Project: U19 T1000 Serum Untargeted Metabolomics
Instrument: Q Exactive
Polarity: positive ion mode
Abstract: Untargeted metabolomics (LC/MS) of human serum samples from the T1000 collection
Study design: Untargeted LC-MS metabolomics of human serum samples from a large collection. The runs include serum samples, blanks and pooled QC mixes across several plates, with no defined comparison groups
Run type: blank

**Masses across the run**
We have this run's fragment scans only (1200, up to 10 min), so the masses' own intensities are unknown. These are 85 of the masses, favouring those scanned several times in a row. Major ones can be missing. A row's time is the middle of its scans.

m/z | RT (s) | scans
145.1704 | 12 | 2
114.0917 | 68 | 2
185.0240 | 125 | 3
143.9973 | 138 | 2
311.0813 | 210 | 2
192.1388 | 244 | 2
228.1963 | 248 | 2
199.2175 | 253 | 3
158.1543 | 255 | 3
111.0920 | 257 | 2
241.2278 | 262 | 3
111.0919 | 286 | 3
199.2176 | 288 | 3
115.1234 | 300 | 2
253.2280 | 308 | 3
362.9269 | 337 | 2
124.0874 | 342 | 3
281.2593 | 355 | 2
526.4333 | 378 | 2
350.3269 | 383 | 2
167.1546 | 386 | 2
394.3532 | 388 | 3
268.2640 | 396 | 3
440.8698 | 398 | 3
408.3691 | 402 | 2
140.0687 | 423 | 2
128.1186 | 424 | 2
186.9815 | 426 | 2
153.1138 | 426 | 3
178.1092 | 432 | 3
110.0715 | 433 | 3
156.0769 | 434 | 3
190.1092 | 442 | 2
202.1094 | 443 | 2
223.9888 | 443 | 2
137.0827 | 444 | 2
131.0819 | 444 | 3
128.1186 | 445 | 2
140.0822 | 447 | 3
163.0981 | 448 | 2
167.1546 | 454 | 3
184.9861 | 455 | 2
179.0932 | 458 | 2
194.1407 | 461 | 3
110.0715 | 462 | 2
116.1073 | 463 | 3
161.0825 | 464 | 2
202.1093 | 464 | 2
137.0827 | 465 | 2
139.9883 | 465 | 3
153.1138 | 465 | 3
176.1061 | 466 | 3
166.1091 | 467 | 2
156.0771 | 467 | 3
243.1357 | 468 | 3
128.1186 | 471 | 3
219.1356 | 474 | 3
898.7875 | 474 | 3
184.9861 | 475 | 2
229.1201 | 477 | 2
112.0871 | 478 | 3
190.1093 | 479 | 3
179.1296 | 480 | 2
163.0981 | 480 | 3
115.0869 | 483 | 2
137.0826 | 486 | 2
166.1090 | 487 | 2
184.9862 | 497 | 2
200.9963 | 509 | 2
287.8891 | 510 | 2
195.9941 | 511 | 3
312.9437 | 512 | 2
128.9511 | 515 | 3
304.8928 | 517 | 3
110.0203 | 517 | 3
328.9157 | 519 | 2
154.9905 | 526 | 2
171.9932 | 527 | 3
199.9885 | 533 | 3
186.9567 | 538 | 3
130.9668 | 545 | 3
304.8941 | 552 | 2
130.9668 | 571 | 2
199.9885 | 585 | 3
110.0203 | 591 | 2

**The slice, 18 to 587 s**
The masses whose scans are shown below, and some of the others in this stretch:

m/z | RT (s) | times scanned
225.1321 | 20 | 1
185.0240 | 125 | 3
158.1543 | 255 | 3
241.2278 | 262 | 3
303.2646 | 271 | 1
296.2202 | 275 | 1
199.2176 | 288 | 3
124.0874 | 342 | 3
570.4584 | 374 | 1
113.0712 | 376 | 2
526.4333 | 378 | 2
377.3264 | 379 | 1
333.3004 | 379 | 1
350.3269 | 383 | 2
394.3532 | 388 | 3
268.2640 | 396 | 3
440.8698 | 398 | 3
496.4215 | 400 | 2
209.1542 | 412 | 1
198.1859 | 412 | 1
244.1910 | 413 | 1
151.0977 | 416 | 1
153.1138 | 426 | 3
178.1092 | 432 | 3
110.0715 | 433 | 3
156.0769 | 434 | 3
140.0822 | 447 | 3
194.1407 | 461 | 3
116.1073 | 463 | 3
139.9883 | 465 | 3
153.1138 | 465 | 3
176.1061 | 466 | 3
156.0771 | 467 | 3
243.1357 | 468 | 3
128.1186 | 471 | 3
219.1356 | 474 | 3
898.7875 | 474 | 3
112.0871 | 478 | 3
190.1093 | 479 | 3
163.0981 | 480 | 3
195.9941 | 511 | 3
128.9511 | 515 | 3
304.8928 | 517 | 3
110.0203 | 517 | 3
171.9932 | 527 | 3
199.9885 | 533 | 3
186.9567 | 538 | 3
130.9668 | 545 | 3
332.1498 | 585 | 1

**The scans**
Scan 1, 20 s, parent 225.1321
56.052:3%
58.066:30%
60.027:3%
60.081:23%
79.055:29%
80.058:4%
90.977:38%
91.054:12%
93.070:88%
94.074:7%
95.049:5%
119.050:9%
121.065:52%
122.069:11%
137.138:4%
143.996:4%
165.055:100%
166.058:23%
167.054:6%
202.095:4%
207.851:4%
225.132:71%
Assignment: The ion is C12H18NO3+. What was isolated is the M+1 isotope of that ion.

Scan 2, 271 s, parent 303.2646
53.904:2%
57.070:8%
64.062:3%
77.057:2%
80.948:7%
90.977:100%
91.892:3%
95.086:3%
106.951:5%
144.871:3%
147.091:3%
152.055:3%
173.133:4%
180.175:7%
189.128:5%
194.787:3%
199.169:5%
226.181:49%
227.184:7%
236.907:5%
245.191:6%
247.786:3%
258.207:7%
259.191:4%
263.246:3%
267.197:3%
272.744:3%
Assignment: Best ion formula, uncertain: C16H35N2O3+. This ion alone may not settle the call. Much of the strong signal is not assigned to this ion.

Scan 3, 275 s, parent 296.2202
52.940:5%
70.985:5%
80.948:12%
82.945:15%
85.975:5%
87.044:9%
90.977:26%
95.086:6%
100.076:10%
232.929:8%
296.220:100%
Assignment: Fragments with one fitting formula: 100.076 C5H10NO+, 95.086 C7H11+, 87.044 C4H7O2+. No confident formula. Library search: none.

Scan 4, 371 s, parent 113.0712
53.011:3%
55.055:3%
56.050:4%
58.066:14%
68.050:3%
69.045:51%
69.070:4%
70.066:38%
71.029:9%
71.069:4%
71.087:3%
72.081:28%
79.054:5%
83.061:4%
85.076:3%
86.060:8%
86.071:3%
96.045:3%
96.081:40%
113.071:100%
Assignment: C5H9N2O+; most likely C5H8N2O as [M+H]+. No structure assigned.
Structure candidates for C5H8N2O [M+H]+, most likely first: morpholine-4-carbonitrile, N#CN1CCOCC1: 46%; OCCn1ccnc1: 8%; 2,3,7,7a-tetrahydroimidazo[5,1-b][1,3]oxazole, C1=NCC2OCCN12: 3%; none of these: 43%
Assigned peaks: 55.055 = C4H7+ (loss of CH2N2O); 56.050 = C3H6N+ (loss of C2H3NO); 58.066 = C3H8N+ (loss of C2HNO); 68.050 = C4H6N+ (loss of CH3NO); 69.045 = C3H5N2+ (loss of C2H4O); 70.066 = C4H8N+ (loss of HNCO); 83.061 = C4H7N2+ (loss of CH2O); 85.076 = C4H9N2+ (loss of CO); 86.060 = C4H8NO+ (loss of HCN); 96.045 = C5H6NO+ (loss of NH3); 113.071 = precursor

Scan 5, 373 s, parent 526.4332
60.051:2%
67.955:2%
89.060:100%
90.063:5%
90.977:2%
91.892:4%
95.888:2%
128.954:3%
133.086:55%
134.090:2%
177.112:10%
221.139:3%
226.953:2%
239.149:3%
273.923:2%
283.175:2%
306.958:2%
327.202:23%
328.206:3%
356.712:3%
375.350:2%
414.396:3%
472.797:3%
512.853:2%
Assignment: C27H60NO8+; most likely C27H56O8 as [M+NH4]+. No structure assigned. Class: Organooxygen compounds.
Structure candidates for C27H56O8 [M+NH4]+, most likely first: CCCCCCCCCCCCCOCCOCCOCCOCCOCCOCCOCCO: 19%; CCCCCCCCCCCC(C)OCCOCCOCCOCCOCCOCCOCCO (in silico): 10%; none of these: 71%
Assigned peaks: 327.202 = C14H31O8+ (loss of C13H29N)

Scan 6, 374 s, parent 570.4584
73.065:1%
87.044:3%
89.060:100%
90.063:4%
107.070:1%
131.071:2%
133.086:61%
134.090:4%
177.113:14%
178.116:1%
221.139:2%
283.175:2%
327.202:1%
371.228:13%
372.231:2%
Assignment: C29H64NO9+; most likely C29H60O9 as [M+NH4]+. No structure assigned. Class: Organooxygen compounds.
Structure candidates for C29H60O9 [M+NH4]+, most likely first: CCCCCCCCCCCC(C)OCCOCCOCCOCCOCCOCCOCCOCCO: 26%; CCCCCCCCCCCCCOCCOCCOCCOCCOCCOCCOCCOCCO: 14%; CCCCCCCCCCC(CC)OCCOCCOCCOCCOCCOCCOCCOCCO (in silico): 4%; CCCCCCC(CCCCCC)OCCOCCOCCOCCOCCOCCOCCOCCO (in silico): 3%; none of these: 53%
Assigned peaks: 89.060 = C4H9O2+; 133.086 = C6H13O3+; 177.113 = C8H17O4+; 371.228 = C16H35O9+ (loss of C13H29N)

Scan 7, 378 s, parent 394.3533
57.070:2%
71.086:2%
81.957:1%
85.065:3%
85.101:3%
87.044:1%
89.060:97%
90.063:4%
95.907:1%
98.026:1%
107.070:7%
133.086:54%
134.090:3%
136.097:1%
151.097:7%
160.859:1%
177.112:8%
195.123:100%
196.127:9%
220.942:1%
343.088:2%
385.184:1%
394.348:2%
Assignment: C21H48NO5+; most likely C21H44O5 as [M+NH4]+. No structure assigned.
Structure candidates for C21H44O5 [M+NH4]+, most likely first: 2-[2-[2-(2-tridecoxyethoxy)ethoxy]ethoxy]ethanol, CCCCCCCCCCCCCOCCOCCOCCOCCO: 13%; 2-[2-[2-(2-tridecan-7-yloxyethoxy)ethoxy]ethoxy]ethanol, CCCCCCC(CCCCCC)OCCOCCOCCOCCO: 6%; CCCCCCCCCCCC(C)OCCOCCOCCOCCO (in silico): 4%; none of these: 77%
Assigned peaks: 107.070 = C4H11O3+; 151.097 = C6H15O4+; 195.123 = C8H19O5+ (loss of C13H29N)

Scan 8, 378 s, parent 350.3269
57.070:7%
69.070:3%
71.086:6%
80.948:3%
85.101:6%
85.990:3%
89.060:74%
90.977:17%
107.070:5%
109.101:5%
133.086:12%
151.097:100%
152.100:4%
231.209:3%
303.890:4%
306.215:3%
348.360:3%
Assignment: C19H44NO4+; most likely C19H40O4 as [M+NH4]+. No structure assigned. Class: Organooxygen compounds.
Structure candidates for C19H40O4 [M+NH4]+, most likely first: 2-[2-(2-tridecoxyethoxy)ethoxy]ethanol, CCCCCCCCCCCCCOCCOCCOCCO: 50%; 2-[2-(2-tridecan-2-yloxyethoxy)ethoxy]ethanol, CCCCCCCCCCCC(C)OCCOCCOCCO: 9%; none of these: 41%
Assigned peaks: 57.070 = C4H9+; 71.086 = C5H11+; 85.101 = C6H13+; 107.070 = C4H11O3+; 109.101 = C8H13+; 151.097 = C6H15O4+ (loss of C13H29N)

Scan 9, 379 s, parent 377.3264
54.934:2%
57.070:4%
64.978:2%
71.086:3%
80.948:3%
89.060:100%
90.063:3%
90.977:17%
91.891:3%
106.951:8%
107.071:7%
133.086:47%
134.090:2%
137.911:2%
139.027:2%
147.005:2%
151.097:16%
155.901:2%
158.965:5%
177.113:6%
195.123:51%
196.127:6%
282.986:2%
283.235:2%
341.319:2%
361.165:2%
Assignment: C21H45O5+; most likely C21H44O5 as [M+H]+. No structure assigned. Class: Organooxygen compounds.
Structure candidates for C21H44O5 [M+H]+, most likely first: 2-[2-[2-(2-tridecoxyethoxy)ethoxy]ethoxy]ethanol, CCCCCCCCCCCCCOCCOCCOCCOCCO: 46%; 2-[2-[2-[2-(11-methyldodecoxy)ethoxy]ethoxy]ethoxy]ethanol, CC(C)CCCCCCCCCCOCCOCCOCCOCCO: 3%; none of these: 51%
Assigned peaks: 107.071 = C4H11O3+; 151.097 = C6H15O4+; 195.123 = C8H19O5+ (loss of C13H26)

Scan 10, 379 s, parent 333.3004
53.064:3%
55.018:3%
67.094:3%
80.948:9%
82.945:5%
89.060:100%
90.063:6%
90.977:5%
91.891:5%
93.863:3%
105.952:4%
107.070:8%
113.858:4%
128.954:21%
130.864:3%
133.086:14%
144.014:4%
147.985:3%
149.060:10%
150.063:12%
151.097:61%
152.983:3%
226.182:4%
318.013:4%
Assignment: Comes out with scan 8, and the two masses fit one molecule, C19H40O4, as [M+NH4]+ there and [M+H]+ here. [M+H]+ of C19H40O4; a weak lead is 2-[2-(2-tridecoxyethoxy)ethoxy]ethanol, CCCCCCCCCCCCCOCCOCCOCCO or something close to it. Class: Organooxygen compounds. A better scan would help confirm this.
Assigned peaks: 107.070 = C4H11O3+; 151.097 = C6H15O4+ (loss of C13H26)

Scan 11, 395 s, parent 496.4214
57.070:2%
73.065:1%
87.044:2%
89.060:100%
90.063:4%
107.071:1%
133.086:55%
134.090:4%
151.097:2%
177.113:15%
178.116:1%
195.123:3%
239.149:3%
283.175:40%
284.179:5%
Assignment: C26H58NO7+; most likely C26H54O7 as [M+NH4]+. No structure assigned. Class: Organooxygen compounds.
Assigned peaks: 283.175 = C12H27O7+

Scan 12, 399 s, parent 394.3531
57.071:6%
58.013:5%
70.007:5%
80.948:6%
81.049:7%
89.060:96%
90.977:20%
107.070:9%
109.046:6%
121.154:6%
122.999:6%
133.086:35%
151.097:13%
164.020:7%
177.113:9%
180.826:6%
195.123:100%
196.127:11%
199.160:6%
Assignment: C21H48NO5+; most likely C21H44O5 as [M+NH4]+. No structure assigned. Class: Organooxygen compounds.
Structure candidates for C21H44O5 [M+NH4]+, most likely first: 2-[2-[2-(2-tridecoxyethoxy)ethoxy]ethoxy]ethanol, CCCCCCCCCCCCCOCCOCCOCCOCCO: 13%; 2-[2-[2-(2-tridecan-7-yloxyethoxy)ethoxy]ethoxy]ethanol, CCCCCCC(CCCCCC)OCCOCCOCCOCCO: 6%; CCCCCCCCCCCC(C)OCCOCCOCCOCCO (in silico): 4%; none of these: 77%
Assigned peaks: 57.071 = C4H9+; 107.070 = C4H11O3+; 151.097 = C6H15O4+; 195.123 = C8H19O5+ (loss of C13H29N)

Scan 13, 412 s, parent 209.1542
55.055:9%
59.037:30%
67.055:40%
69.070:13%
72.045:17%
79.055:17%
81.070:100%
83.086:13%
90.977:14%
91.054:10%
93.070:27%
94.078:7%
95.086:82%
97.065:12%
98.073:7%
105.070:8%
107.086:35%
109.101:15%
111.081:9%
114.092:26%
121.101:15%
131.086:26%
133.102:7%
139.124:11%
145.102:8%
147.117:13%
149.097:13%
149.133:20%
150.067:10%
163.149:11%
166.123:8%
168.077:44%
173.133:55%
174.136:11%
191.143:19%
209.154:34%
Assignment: The ion is C13H21O2+.
Assigned peaks: 55.055 = C4H7+ (loss of C9H14O2); 67.055 = C5H7+ (loss of C8H14O2); 69.070 = C5H9+ (loss of C8H12O2); 79.055 = C6H7+ (loss of C7H14O2); 81.070 = C6H9+ (loss of C7H12O2); 83.086 = C6H11+ (loss of C7H10O2); 91.054 = C7H7+ (loss of C6H14O2); 93.070 = C7H9+ (loss of C6H12O2); 95.086 = C7H11+ (loss of C6H10O2); 97.065 = C6H9O+ (loss of C7H12O); 105.070 = C8H9+ (loss of C5H12O2); 107.086 = C8H11+ (loss of C5H10O2); 109.101 = C8H13+ (loss of C5H8O2); 111.081 = C7H11O+ (loss of C6H10O); 121.101 = C9H13+ (loss of C4H8O2); 131.086 = C10H11+; 133.102 = C10H13+ (loss of C3H8O2); 145.102 = C11H13+; 147.117 = C11H15+ (loss of C2H6O2); 149.097 = C10H13O+ (loss of C3H8O); 149.133 = C11H17+ (loss of C2H4O2); 163.149 = C12H19+ (loss of CH2O2); 173.133 = C13H17+ (loss of 2 H2O); 191.143 = C13H19O+ (loss of H2O); 209.154 = precursor

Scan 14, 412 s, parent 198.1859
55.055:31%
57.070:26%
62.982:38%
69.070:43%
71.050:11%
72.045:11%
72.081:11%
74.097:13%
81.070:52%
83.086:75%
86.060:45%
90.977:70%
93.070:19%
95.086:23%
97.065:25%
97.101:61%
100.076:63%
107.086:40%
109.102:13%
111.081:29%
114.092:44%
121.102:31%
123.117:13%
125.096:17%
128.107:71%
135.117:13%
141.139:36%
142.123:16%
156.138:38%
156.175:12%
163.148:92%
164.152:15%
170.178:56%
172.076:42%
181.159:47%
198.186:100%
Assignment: The ion is C12H24NO+. Possibly formed in the source.
Assigned peaks: 55.055 = C4H7+ (loss of C8H17NO); 57.070 = C4H9+ (loss of C8H15NO); 69.070 = C5H9+ (loss of C7H15NO); 71.050 = C4H7O+ (loss of C8H17N); 72.045 = C3H6NO+ (loss of C9H18); 72.081 = C4H10N+ (loss of C8H14O); 74.097 = C4H12N+ (loss of C8H12O); 81.070 = C6H9+ (loss of C6H15NO); 83.086 = C6H11+ (loss of C6H13NO); 86.060 = C4H8NO+ (loss of C8H16); 93.070 = C7H9+; 95.086 = C7H11+ (loss of C5H13NO); 97.065 = C6H9O+ (loss of C6H15N); 97.101 = C7H13+ (loss of C5H11NO); 100.076 = C5H10NO+ (loss of C7H14); 107.086 = C8H11+; 109.102 = C8H13+ (loss of C4H11NO); 111.081 = C7H11O+ (loss of C5H13N); 114.092 = C6H12NO+ (loss of C6H12); 121.102 = C9H13+; 123.117 = C9H15+ (loss of C3H9NO); 125.096 = C8H13O+ (loss of C4H11N); 128.107 = C7H14NO+ (loss of C5H10); 135.117 = C10H15+; 142.123 = C8H16NO+ (loss of C4H8); 156.138 = C9H18NO+ (loss of C3H6); 156.175 = C10H22N+ (loss of C2H2O); 163.148 = C12H19+ (loss of H2O + NH3); 181.159 = C12H21O+ (loss of NH3); 198.186 = precursor

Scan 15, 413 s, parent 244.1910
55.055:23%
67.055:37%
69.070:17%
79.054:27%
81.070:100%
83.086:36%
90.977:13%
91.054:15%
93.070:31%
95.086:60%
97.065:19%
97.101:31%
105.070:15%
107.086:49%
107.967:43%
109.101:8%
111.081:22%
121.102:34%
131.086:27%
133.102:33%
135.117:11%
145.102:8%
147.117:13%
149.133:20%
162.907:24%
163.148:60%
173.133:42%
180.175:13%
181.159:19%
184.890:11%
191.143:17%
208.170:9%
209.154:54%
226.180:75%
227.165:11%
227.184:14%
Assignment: Level 3: related to the [M+H]+ ion of Brassylic acid, O=C(O)CCCCCCCCCCCC(=O)O, with +HN -O (-0.9840 Da). So [M+H]+ of C13H25NO3. Treat the relationship as a lead only.
Assigned peaks: 55.055 = C4H7+ (loss of C9H19NO3); 67.055 = C5H7+ (loss of C8H19NO3); 69.070 = C5H9+ (loss of C8H17NO3); 79.054 = C6H7+; 81.070 = C6H9+ (loss of C7H17NO3); 83.086 = C6H11+ (loss of C7H15NO3); 91.054 = C7H7+; 93.070 = C7H9+; 95.086 = C7H11+ (loss of C6H15NO3); 97.065 = C6H9O+ (loss of C7H17NO2); 97.101 = C7H13+ (loss of C6H13NO3); 105.070 = C8H9+; 107.086 = C8H11+; 109.101 = C8H13+ (loss of C5H13NO3); 111.081 = C7H11O+ (loss of C6H15NO2); 121.102 = C9H13+; 131.086 = C10H11+; 135.117 = C10H15+; 147.117 = C11H15+; 149.133 = C11H17+; 163.148 = C12H19+; 173.133 = C13H17+; 180.175 = C12H22N+ (loss of CH2O2 + H2O); 181.159 = C12H21O+ (loss of CH5NO2); 191.143 = C13H19O+ (loss of 2 H2O + NH3); 208.170 = C13H22NO+ (loss of 2 H2O); 209.154 = C13H21O2+ (loss of H2O + NH3); 226.180 = C13H24NO2+ (loss of H2O); 227.165 = C13H23O3+ (loss of NH3)

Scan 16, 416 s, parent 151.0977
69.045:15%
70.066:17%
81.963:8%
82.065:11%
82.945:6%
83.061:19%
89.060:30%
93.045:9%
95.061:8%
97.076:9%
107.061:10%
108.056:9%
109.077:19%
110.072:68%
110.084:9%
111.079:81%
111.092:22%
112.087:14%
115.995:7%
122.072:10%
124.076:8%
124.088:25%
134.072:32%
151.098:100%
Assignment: The ion is C7H11N4+.
Assigned peaks: 69.045 = C3H5N2+ (loss of C4H6N2); 70.066 = C4H8N+ (loss of C3H3N3); 82.065 = C5H8N+ (loss of C2H3N3); 83.061 = C4H7N2+ (loss of C3H4N2); 93.045 = C5H5N2+ (loss of C2H6N2); 95.061 = C5H7N2+ (loss of C2H4N2); 97.076 = C5H9N2+ (loss of C2H2N2); 107.061 = C6H7N2+ (loss of CH4N2); 108.056 = C5H6N3+ (loss of C2H5N); 109.077 = C6H9N2+ (loss of CH2N2); 110.072 = C5H8N3+ (loss of C2H3N); 111.092 = C6H11N2+ (loss of CN2); 112.087 = C5H10N3+ (loss of C2HN); 122.072 = C6H8N3+ (loss of CH3N); 124.088 = C6H10N3+ (loss of HCN); 134.072 = C7H8N3+ (loss of NH3); 151.098 = precursor

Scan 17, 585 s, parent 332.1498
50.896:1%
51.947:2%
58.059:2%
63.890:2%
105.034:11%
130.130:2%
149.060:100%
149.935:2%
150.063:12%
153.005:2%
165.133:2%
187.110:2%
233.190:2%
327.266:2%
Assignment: Best ion formula, uncertain: C18H22NO5+. This ion alone may not settle the call.
Assigned peaks: 105.034 = C7H5O+; 149.060 = C9H9O2+ (loss of C9H13NO3)

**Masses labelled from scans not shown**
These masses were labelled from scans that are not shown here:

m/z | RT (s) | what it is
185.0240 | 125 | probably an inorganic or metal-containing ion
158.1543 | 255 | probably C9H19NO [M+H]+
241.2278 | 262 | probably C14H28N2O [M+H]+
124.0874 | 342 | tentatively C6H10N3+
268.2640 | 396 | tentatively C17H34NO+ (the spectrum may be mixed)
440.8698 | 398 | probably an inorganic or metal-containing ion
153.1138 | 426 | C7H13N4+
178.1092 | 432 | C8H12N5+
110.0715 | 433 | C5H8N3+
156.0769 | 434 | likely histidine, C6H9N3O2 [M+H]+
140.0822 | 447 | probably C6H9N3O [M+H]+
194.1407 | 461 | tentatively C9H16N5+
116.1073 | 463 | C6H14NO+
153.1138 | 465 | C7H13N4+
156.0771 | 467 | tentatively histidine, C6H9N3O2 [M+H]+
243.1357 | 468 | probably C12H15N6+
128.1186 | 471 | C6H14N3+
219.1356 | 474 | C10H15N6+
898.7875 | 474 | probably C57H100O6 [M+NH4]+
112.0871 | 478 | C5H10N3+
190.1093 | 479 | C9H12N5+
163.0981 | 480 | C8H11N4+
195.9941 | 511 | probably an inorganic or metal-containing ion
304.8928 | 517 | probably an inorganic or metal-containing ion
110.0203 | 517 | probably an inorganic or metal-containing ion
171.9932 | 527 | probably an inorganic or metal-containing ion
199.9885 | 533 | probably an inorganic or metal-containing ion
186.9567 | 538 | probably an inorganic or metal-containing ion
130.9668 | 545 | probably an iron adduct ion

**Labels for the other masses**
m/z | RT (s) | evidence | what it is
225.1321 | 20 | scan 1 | perhaps an isotope peak of C12H18NO3+
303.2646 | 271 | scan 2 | tentatively C16H35N2O3+ (the spectrum may be mixed)
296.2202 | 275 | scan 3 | unlabelled
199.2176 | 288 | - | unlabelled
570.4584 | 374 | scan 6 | probably C29H60O9 [M+NH4]+, in a PEG-type series, so probably a contaminant
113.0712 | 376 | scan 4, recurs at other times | probably C5H8N2O [M+H]+ (perhaps background, or a peak's tail)
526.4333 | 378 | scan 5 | probably C27H56O8 [M+NH4]+, in a PEG-type series, so probably a contaminant
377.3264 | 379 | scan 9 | probably C21H44O5 [M+H]+
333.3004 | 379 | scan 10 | tentatively 2-[2-(2-tridecoxyethoxy)ethoxy]ethanol or an isomer, C19H40O4 [M+H]+, usually a lab contaminant
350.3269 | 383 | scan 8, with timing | probably [M+NH4]+ of the molecule that gives 333.3004 (tentatively 2-[2-(2-tridecoxyethoxy)ethoxy]ethanol or an isomer), usually a lab contaminant
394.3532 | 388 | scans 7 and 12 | probably C21H44O5 [M+NH4]+, in a PEG-type series, so probably a contaminant
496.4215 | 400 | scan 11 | probably C26H54O7 [M+NH4]+, in a PEG-type series, so probably a contaminant
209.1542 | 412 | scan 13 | C13H21O2+
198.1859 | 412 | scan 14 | C12H24NO+
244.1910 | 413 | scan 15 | probably C13H25NO3 [M+H]+
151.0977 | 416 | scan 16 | C7H11N4+
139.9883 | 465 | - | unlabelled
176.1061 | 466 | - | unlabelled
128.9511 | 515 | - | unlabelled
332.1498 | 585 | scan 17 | tentatively C18H22NO5+

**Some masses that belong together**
- At 379 s, 2 masses probably come from one molecule, tentatively 2-[2-(2-tridecoxyethoxy)ethoxy]ethanol or an isomer (C19H40O4), usually a lab contaminant: 333.3004 [M+H]+ and 350.3269 [M+NH4]+.